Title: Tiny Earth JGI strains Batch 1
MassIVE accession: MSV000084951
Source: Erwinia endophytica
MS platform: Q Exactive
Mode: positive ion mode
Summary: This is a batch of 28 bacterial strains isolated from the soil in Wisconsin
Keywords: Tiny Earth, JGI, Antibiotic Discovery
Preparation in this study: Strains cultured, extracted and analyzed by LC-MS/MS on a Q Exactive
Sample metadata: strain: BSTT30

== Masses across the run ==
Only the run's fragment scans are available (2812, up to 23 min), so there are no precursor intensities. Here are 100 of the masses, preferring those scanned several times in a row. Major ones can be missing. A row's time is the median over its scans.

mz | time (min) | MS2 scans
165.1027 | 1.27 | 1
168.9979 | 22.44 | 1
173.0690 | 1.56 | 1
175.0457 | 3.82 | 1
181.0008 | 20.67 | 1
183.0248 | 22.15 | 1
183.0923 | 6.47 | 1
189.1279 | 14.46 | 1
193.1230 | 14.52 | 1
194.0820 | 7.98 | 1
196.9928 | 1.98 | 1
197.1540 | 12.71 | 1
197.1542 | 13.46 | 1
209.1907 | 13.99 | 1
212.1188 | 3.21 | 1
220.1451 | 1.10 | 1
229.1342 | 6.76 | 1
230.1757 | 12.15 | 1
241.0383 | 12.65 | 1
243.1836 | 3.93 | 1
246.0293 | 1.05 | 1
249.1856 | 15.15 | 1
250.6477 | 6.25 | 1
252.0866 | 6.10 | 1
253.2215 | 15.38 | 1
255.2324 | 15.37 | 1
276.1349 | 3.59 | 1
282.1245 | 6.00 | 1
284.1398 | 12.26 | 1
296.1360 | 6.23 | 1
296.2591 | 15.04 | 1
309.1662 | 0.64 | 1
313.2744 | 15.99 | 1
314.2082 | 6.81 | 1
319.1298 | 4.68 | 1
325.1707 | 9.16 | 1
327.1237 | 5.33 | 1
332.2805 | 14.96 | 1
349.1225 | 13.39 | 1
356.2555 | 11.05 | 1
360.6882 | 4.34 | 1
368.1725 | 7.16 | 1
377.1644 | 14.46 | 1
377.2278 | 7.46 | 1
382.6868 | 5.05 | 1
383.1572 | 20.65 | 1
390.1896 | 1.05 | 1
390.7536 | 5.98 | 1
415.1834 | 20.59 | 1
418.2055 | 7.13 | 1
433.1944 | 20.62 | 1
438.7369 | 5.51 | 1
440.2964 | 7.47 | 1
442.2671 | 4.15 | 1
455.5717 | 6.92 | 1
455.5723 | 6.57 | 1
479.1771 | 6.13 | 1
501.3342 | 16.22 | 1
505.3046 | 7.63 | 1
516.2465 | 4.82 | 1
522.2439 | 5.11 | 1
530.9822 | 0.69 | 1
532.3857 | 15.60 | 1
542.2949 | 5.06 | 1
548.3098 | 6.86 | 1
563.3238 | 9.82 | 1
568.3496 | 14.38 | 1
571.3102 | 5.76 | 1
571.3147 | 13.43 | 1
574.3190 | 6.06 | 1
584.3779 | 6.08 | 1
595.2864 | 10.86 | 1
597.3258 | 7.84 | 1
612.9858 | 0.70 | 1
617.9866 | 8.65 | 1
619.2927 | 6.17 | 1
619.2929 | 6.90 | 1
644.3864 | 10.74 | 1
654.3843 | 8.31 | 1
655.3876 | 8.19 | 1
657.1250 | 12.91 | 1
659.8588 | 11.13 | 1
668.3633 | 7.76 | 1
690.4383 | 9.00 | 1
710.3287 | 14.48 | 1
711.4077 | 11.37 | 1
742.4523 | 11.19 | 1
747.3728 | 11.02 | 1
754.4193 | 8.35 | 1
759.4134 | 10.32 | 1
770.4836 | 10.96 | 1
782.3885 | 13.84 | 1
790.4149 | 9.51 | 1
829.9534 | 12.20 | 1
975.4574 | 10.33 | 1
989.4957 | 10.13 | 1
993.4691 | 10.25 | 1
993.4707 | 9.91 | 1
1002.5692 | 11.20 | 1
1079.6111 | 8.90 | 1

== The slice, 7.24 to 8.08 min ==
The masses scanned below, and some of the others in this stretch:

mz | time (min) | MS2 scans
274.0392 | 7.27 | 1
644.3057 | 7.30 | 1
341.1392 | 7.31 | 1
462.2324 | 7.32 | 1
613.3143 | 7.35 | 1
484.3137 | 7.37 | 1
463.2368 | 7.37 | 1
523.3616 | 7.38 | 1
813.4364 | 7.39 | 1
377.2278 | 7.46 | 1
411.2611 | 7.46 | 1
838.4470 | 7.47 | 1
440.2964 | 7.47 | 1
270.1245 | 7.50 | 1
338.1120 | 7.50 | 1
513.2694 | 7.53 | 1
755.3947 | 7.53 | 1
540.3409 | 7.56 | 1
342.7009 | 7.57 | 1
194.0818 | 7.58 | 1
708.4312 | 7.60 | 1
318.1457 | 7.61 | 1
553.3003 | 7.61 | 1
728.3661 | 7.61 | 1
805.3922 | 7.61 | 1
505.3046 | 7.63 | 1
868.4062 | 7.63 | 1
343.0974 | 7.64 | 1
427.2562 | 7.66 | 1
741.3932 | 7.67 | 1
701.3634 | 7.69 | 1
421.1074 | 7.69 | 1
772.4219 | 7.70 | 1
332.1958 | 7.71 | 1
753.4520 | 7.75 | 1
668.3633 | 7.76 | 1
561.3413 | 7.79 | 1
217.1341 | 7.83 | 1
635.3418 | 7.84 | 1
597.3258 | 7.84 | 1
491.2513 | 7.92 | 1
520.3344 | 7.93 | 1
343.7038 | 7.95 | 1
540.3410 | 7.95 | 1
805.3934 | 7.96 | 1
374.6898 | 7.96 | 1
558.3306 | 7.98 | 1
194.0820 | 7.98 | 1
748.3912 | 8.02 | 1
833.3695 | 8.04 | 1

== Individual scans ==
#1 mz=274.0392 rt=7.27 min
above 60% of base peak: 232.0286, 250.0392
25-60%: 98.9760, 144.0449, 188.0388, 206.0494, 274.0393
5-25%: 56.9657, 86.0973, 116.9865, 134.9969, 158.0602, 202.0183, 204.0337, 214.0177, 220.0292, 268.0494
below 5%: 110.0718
Probably not a sample metabolite as such: calcium adduct ion, CaC12H12NO4+. (p = 0.85)

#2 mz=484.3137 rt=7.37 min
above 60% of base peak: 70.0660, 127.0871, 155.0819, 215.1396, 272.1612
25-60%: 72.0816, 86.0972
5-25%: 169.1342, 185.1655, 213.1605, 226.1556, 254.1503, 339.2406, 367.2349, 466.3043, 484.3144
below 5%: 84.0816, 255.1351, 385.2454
C23H42N5O6+; most likely C23H41N5O6 as [M+H]+. No structure assigned. (p = 1.00).
Ranked candidates for C23H41N5O6 [M+H]+: 0.47 CC(C)CC(NC(=O)C(N)C(C)C)C(=O)NCC(=O)N1CCCC1C(=O)NC(C(=O)O)C(C)C; 0.04 CCC(C)C(NC(=O)C(N)C(C)C)C(=O)NCC(=O)N1CCCC1C(=O)NC(C(=O)O)C(C)C (in silico); 0.04 CCC(C)C(N)C(=O)NC(C(=O)NCC(=O)N1CCCC1C(=O)NC(C(=O)O)C(C)C)C(C)C (in silico); 0.45 not listed
Fragment ions: 484.3144: C23H42N5O6+ precursor; 466.3043: C23H40N5O5+ loss of H2O; 385.2454: C18H33N4O5+ loss of C5H9NO; 367.2349: C18H31N4O4+; 339.2406: C17H31N4O3+; 272.1612: C12H22N3O4+; 255.1351: C12H19N2O4+; 254.1503: C12H20N3O3+; 226.1556: C11H20N3O2+; 215.1396: C10H19N2O3+; 213.1605: C11H21N2O2+; 185.1655: C10H21N2O+; 169.1342: C9H17N2O+; 155.0819: C7H11N2O2+; 127.0871: C6H11N2O+; 86.0972: C5H12N+; 84.0816: C5H10N+; 72.0816: C4H10N+; 70.0660: C4H8N+

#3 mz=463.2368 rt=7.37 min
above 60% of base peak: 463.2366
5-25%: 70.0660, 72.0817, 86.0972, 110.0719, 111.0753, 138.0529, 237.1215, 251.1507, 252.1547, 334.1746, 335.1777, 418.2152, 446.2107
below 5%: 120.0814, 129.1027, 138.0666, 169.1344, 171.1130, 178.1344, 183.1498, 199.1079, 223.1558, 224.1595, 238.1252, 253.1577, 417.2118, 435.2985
C20H33N5NaO6+; most likely C20H33N5O6 as [M+Na]+. No structure assigned. What was isolated is the M+1 isotope of that ion. (p = 0.82)

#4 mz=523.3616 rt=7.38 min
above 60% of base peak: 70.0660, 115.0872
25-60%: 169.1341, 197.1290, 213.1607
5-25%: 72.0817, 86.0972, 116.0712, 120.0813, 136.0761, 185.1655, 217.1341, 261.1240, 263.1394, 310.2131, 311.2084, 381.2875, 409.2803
Best ion formula, uncertain: C26H47N6O5+. (p = 0.77).
Fragment ions: 381.2875: C20H37N4O3+; 311.2084: C15H27N4O3+; 310.2131: C16H28N3O3+; 263.1394: C14H19N2O3+; 261.1240: C14H17N2O3+; 217.1341: C13H17N2O+; 213.1607: C11H21N2O2+; 197.1290: C10H17N2O2+; 185.1655: C10H21N2O+; 169.1341: C9H17N2O+; 136.0761: C8H10NO+; 120.0813: C8H10N+; 116.0712: C5H10NO2+; 115.0872: C5H11N2O+; 86.0972: C5H12N+; 72.0817: C4H10N+; 70.0660: C4H8N+

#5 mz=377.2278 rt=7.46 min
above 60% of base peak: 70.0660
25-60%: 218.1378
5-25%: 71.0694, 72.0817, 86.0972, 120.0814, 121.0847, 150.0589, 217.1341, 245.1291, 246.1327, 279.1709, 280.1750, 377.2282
Low-mass fragments fit 120.0814 C8H10N+, 86.0972 C5H12N+. Possible markers: 120.0814 (phenylalanine immonium).

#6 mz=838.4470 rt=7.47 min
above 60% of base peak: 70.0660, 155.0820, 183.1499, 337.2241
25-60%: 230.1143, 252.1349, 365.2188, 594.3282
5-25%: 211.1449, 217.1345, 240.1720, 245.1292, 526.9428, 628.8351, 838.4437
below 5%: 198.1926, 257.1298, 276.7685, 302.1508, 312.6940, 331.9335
[M+H]+ of C41H59N9O10; a weak lead is CCC(C)C(NC(=O)C1CCCN1C(=O)CNC(=O)C1CCCN1C(=O)C(Cc1ccccc1)NC(=O)C1CCCN1)C(=O)N1CCCC1C(=O)NC(CC(N)=O)C(=O)O or something close to it. (p = 0.51). Class: Peptidomimetics.
Ranked candidates for C41H59N9O10 [M+H]+: 0.42 CCC(C)C(NC(=O)C1CCCN1C(=O)CNC(=O)C1CCCN1C(=O)C(Cc1ccccc1)NC(=O)C1CCCN1)C(=O)N1CCCC1C(=O)NC(CC(N)=O)C(=O)O; 0.03 CC(C)CC(NC(=O)C1CCCN1C(=O)CNC(=O)C1CCCN1C(=O)C(Cc1ccccc1)NC(=O)C1CCCN1)C(=O)N1CCCC1C(=O)NC(CC(N)=O)C(=O)O (in silico); 0.55 not listed
Fragment ions: 838.4437: C41H60N9O10+ precursor; 302.1508: C16H20N3O3+; 257.1298: C15H17N2O2+; 252.1349: C12H18N3O3+; 245.1292: C14H17N2O2+; 240.1720: C12H22N3O2+; 230.1143: C9H16N3O4+; 217.1345: C13H17N2O+; 211.1449: C11H19N2O2+; 183.1499: C10H19N2O+; 155.0820: C7H11N2O2+; 70.0660: C4H8N+

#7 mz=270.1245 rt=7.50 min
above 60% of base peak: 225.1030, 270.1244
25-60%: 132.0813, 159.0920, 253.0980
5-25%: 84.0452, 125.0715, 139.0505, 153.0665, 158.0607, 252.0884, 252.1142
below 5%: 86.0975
The ion is C15H16N3O2+. (p = 0.98).
Fragment ions: 270.1244: C15H16N3O2+ precursor; 253.0980: C15H13N2O2+ loss of NH3; 252.1142: C15H14N3O+ loss of H2O; 225.1030: C14H13N2O+ loss of CH3NO; 159.0920: C10H11N2+; 158.0607: C10H8NO+; 153.0665: C7H9N2O2+; 139.0505: C6H7N2O2+; 132.0813: C9H10N+; 125.0715: C6H9N2O+; 84.0452: C4H6NO+

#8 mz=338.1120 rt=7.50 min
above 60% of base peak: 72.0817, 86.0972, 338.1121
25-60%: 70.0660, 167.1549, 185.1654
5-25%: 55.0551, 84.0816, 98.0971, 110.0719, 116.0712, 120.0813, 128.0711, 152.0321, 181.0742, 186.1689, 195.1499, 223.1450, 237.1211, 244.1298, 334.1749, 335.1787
The ion is C16H17N3NaO4+. This ion alone may not settle the call. (p = 0.95).
Fragment ions: 338.1121: C16H17N3NaO4+ precursor; 181.0742: C10H10N2Na+; 152.0321: C5H7NNaO3+; 128.0711: C6H10NO2+; 120.0813: C8H10N+; 116.0712: C5H10NO2+; 110.0719: C5H8N3+; 98.0971: C6H12N+; 86.0972: C5H12N+; 84.0816: C5H10N+; 72.0817: C4H10N+; 70.0660: C4H8N+; 55.0551: C4H7+

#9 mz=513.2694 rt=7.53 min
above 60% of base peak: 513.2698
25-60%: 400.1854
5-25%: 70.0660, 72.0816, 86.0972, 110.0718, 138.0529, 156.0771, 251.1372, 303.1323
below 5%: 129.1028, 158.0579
C25H38N4NaO6+; most likely C25H38N4O6 as [M+Na]+. No structure assigned. (p = 0.98).
Ranked candidates for C25H38N4O6 [M+Na]+: 0.12 tyrosyl-l-valyl-l-prolyl-l-leucine, CC(C)CC(NC(=O)C1CCCN1C(=O)C(NC(=O)C(N)Cc1ccc(O)cc1)C(C)C)C(=O)O; 0.04 CCC(C)C(NC(=O)C1CCCN1C(=O)C(NC(=O)C(N)Cc1ccc(O)cc1)C(C)C)C(=O)O (in silico); 0.84 not listed
Fragment ions: 513.2698: C25H38N4NaO6+ precursor; 400.1854: C19H27N3NaO5+; 303.1323: C14H20N2NaO4+; 251.1372: C11H20N2NaO3+; 158.0579: C8H9NNaO+; 156.0771: C6H10N3O2+; 138.0529: C5H9NNaO2+; 129.1028: C6H13N2O+; 110.0718: C5H8N3+; 86.0972: C5H12N+; 72.0816: C4H10N+; 70.0660: C4H8N+

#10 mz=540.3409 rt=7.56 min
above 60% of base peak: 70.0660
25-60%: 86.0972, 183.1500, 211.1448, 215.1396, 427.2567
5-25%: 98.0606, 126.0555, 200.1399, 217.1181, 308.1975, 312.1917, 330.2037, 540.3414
C26H46N5O7+; most likely C26H45N5O7 as [M+H]+. No structure assigned. (p = 0.98).
Ranked candidates for C26H45N5O7 [M+H]+: 0.07 CCC(C)C(N)C(=O)N1CCCC1C(=O)N1CCCC1C(=O)NC(CC(C)C)C(=O)NC(C(=O)O)C(C)O; 0.04 CCC(C)C(N)C(=O)N1CCCC1C(=O)N1CCCC1C(=O)NC(C(=O)NC(C(=O)O)C(C)O)C(C)CC (in silico); 0.89 not listed
Fragment ions: 540.3414: C26H46N5O7+ precursor; 427.2567: C20H35N4O6+; 330.2037: C15H28N3O5+; 308.1975: C16H26N3O3+; 215.1396: C10H19N2O3+; 211.1448: C11H19N2O2+; 200.1399: C9H18N3O2+; 183.1500: C10H19N2O+; 126.0555: C6H8NO2+; 98.0606: C5H8NO+; 86.0972: C5H12N+; 70.0660: C4H8N+

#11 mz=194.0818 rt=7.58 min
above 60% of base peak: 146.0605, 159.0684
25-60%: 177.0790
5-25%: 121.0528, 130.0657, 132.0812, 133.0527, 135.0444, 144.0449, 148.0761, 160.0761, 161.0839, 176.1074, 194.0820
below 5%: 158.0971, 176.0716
C10H12NO3+; most likely C10H11NO3 as [M+H]+. No structure assigned. (p = 0.73).
Fragment ions: 194.0820: C10H12NO3+ precursor; 177.0790: C10H11NO2+•; 176.0716: C10H10NO2+ loss of H2O; 159.0684: C10H9NO+•; 148.0761: C9H10NO+ loss of CH2O2; 146.0605: C9H8NO+ loss of CH4O2; 144.0449: C9H6NO+; 135.0444: C8H7O2+ loss of C2H5NO; 133.0527: C8H7NO+•; 132.0812: C9H10N+ loss of CH2O3; 130.0657: C9H8N+ loss of CH2O2 + H2O; 121.0528: C7H7NO+•

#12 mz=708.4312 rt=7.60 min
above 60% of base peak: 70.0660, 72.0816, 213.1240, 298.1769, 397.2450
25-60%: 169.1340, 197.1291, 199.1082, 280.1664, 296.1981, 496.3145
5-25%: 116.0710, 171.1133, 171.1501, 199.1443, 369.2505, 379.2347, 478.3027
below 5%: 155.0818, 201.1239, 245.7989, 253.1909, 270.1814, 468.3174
C34H58N7O9+; most likely C34H57N7O9 as [M+H]+. No structure assigned. (p = 0.98).
Ranked candidates for C34H57N7O9 [M+H]+: 0.49 CC(C)C(NC(=O)C(NC(=O)C1CCCN1C(=O)C(N)C(C)O)C(C)C)C(=O)NC(C(=O)N1CCCC1C(=O)N1CCCC1C(=O)O)C(C)C; 0.51 not listed
Fragment ions: 496.3145: C24H42N5O6+; 468.3174: C22H46NO9+; 298.1769: C14H24N3O4+; 296.1981: C15H26N3O3+; 280.1664: C14H22N3O3+; 270.1814: C13H24N3O3+; 213.1240: C10H17N2O3+; 201.1239: C9H17N2O3+; 199.1443: C10H19N2O2+; 199.1082: C9H15N2O3+; 197.1291: C10H17N2O2+; 171.1501: C9H19N2O+; 171.1133: C8H15N2O2+; 169.1340: C9H17N2O+; 155.0818: C7H11N2O2+; 116.0710: C5H10NO2+; 72.0816: C4H10N+; 70.0660: C4H8N+

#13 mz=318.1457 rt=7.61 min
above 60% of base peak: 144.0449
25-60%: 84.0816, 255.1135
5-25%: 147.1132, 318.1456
C16H20N3O4+; most likely C16H19N3O4 as [M+H]+. No structure assigned. (p = 0.98).
Ranked candidates for C16H19N3O4 [M+H]+: 0.13 NC(CCCCNC(=O)C(=O)c1c[nH]c2ccccc12)C(=O)O (in silico); 0.87 not listed
Fragment ions: 318.1456: C16H20N3O4+ precursor; 255.1135: C15H15N2O2+ loss of CH5NO2; 147.1132: C6H15N2O2+; 144.0449: C9H6NO+; 84.0816: C5H10N+

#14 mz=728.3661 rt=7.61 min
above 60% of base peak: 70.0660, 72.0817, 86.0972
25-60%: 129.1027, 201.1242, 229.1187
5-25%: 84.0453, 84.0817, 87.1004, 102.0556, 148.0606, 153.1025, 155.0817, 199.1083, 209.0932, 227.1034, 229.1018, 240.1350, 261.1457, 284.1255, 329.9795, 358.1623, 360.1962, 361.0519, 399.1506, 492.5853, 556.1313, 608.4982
Low-mass fragments fit 155.0817 C7H11N2O2+, 153.1025 C8H13N2O+, 129.1027 C6H13N2O+, 102.0556 C4H8NO2+, 86.0972 C5H12N+. Possible markers: 86.0972 (leucine or isoleucine immonium).

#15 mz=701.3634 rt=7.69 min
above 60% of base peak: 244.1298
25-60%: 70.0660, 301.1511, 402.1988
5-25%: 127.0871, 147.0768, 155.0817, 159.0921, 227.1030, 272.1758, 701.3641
C33H49N8O9+; most likely C33H48N8O9 as [M+H]+. No structure assigned. (p = 0.99).
Fragment ions: 701.3641: C33H49N8O9+ precursor; 402.1988: C16H28N5O7+; 272.1758: C16H22N3O+; 244.1298: C10H18N3O4+; 227.1030: C10H15N2O4+; 159.0921: C10H11N2+; 155.0817: C7H11N2O2+; 147.0768: C5H11N2O3+; 127.0871: C6H11N2O+; 70.0660: C4H8N+

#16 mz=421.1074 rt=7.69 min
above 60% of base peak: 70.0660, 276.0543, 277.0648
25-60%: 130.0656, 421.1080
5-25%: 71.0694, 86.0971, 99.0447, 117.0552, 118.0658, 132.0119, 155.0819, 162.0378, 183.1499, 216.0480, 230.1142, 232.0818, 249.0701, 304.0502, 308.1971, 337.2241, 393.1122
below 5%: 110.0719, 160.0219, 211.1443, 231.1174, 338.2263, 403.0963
Precursor loses CO to 393.1122. Low-mass fragments fit 155.0819 C7H11N2O2+, 130.0656 C9H8N+, 118.0658 C8H8N+, 117.0552 C5H9O3+, 99.0447 C5H7O2+, 86.0971 C5H12N+. Possible markers: 130.0656 (indole methylene), 86.0971 (leucine or isoleucine immonium).

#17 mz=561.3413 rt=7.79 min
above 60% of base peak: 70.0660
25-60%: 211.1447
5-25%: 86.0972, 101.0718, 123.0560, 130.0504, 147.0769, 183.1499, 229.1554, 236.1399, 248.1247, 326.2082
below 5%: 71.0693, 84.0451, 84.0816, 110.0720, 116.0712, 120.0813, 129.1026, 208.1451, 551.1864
C28H45N6O6+; most likely C28H44N6O6 as [M+H]+. No structure assigned. (p = 0.91).
Fragment ions: 326.2082: C16H28N3O4+; 248.1247: C9H18N3O5+; 236.1399: C12H18N3O2+; 229.1554: C11H21N2O3+; 211.1447: C11H19N2O2+; 208.1451: C11H18N3O+; 183.1499: C10H19N2O+; 147.0769: C5H11N2O3+; 130.0504: C5H8NO3+; 129.1026: C6H13N2O+; 123.0560: C6H7N2O+; 120.0813: C8H10N+; 116.0712: C5H10NO2+; 110.0720: C5H8N3+; 101.0718: C4H9N2O+; 86.0972: C5H12N+; 84.0816: C5H10N+; 84.0451: C4H6NO+; 70.0660: C4H8N+

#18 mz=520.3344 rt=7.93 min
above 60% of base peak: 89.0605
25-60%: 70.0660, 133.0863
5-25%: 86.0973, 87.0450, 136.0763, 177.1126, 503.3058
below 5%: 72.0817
The ion is C22H50NO12+. (p = 0.98). Class: Organooxygen compounds.
Fragment ions: 177.1126: C8H17O4+; 133.0863: C6H13O3+; 89.0605: C4H9O2+; 87.0450: C4H7O2+

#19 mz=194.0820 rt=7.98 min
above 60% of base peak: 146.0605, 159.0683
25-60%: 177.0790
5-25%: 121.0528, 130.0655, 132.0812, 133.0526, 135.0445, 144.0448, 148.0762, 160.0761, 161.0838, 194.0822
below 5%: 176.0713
C10H12NO3+; most likely C10H11NO3 as [M+H]+. No structure assigned. (p = 0.73).
Fragment ions: 194.0822: C10H12NO3+ precursor; 177.0790: C10H11NO2+•; 176.0713: C10H10NO2+ loss of H2O; 159.0683: C10H9NO+•; 148.0762: C9H10NO+ loss of CH2O2; 146.0605: C9H8NO+ loss of CH4O2; 144.0448: C9H6NO+; 135.0445: C8H7O2+ loss of C2H5NO; 133.0526: C8H7NO+•; 132.0812: C9H10N+ loss of CH2O3; 130.0655: C9H8N+ loss of CH2O2 + H2O; 121.0528: C7H7NO+•

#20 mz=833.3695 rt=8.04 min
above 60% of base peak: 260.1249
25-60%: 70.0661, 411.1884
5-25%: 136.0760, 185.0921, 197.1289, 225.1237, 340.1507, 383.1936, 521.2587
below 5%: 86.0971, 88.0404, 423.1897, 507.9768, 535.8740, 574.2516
C37H53N8O14+; most likely C37H52N8O14 as [M+H]+. No structure assigned. (p = 0.94).
Ranked candidates for C37H52N8O14 [M+H]+: 0.09 CC(C)CC(NC(=O)C1CCC(=O)N1)C(=O)NC(CC(=O)O)C(=O)NC(C)C(=O)NC(Cc1ccc(O)cc1)C(=O)N1CCCC1C(=O)NC(CO)C(=O)NCC(=O)O (in silico); 0.03 CCC(C)C(NC(=O)C1CCC(=O)N1)C(=O)NC(CC(=O)O)C(=O)NC(C)C(=O)NC(Cc1ccc(O)cc1)C(=O)N1CCCC1C(=O)NC(CO)C(=O)NCC(=O)O (in silico); 0.88 not listed
Fragment ions: 340.1507: C15H22N3O6+; 260.1249: C10H18N3O5+; 225.1237: C11H17N2O3+; 197.1289: C10H17N2O2+; 185.0921: C8H13N2O3+; 136.0760: C8H10NO+; 88.0404: C3H6NO2+; 86.0971: C5H12N+; 70.0661: C4H8N+

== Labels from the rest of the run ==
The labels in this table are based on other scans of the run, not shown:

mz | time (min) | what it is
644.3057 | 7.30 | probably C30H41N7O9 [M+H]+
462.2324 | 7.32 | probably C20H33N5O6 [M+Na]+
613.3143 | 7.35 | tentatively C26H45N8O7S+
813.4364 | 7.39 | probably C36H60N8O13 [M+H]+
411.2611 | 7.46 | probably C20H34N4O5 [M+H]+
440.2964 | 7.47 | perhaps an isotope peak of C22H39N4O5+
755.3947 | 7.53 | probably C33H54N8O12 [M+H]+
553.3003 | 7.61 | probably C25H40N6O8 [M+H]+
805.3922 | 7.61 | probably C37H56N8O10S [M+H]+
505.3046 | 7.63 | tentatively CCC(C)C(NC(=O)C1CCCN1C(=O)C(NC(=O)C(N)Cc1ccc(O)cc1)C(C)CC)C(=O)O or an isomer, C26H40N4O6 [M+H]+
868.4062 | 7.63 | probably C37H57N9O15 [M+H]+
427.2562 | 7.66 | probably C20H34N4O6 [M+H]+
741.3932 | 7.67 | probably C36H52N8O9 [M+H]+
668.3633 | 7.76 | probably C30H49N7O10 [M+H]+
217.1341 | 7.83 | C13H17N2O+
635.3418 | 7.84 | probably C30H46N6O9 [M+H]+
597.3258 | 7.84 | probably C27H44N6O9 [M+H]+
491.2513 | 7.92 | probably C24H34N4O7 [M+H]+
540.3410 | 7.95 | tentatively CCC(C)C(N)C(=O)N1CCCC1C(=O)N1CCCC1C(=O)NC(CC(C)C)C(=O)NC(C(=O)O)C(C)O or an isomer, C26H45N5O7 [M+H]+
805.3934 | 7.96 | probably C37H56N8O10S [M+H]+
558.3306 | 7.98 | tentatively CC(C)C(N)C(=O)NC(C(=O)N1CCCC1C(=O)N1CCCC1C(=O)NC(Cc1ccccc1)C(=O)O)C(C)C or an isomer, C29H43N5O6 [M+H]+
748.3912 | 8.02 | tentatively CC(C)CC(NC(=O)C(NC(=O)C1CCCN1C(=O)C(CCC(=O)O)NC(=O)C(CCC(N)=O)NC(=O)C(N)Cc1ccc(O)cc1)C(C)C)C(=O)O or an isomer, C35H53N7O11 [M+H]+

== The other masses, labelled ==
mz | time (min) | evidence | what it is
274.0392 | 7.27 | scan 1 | probably a calcium adduct ion
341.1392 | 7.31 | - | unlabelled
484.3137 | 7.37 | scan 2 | probably C23H41N5O6 [M+H]+
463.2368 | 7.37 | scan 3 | perhaps an isotope peak of C20H33N5NaO6+
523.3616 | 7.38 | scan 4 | tentatively C26H47N6O5+
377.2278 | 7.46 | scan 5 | unlabelled
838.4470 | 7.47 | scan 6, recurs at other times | tentatively CCC(C)C(NC(=O)C1CCCN1C(=O)CNC(=O)C1CCCN1C(=O)C(Cc1ccccc1)NC(=O)C1CCCN1)C(=O)N1CCCC1C(=O)NC(CC(N)=O)C(=O)O or an isomer, C41H59N9O10 [M+H]+ (perhaps background, or a peak's tail)
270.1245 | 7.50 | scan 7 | C15H16N3O2+
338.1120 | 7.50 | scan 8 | probably C16H17N3NaO4+
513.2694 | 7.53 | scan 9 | probably C25H38N4O6 [M+Na]+
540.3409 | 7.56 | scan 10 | probably C26H45N5O7 [M+H]+
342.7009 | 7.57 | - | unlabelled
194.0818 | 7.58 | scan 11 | probably C10H11NO3 [M+H]+
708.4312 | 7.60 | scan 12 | probably C34H57N7O9 [M+H]+
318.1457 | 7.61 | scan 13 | probably C16H19N3O4 [M+H]+
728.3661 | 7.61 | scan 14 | unlabelled
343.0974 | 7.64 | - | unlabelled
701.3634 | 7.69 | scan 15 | probably C33H48N8O9 [M+H]+
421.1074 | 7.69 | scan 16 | unlabelled
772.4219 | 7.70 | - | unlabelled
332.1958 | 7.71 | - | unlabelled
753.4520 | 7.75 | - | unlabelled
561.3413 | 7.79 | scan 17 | probably C28H44N6O6 [M+H]+
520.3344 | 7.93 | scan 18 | C22H50NO12+
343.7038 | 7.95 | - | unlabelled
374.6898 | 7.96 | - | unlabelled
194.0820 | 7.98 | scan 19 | probably C10H11NO3 [M+H]+
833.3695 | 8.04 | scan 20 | probably C37H52N8O14 [M+H]+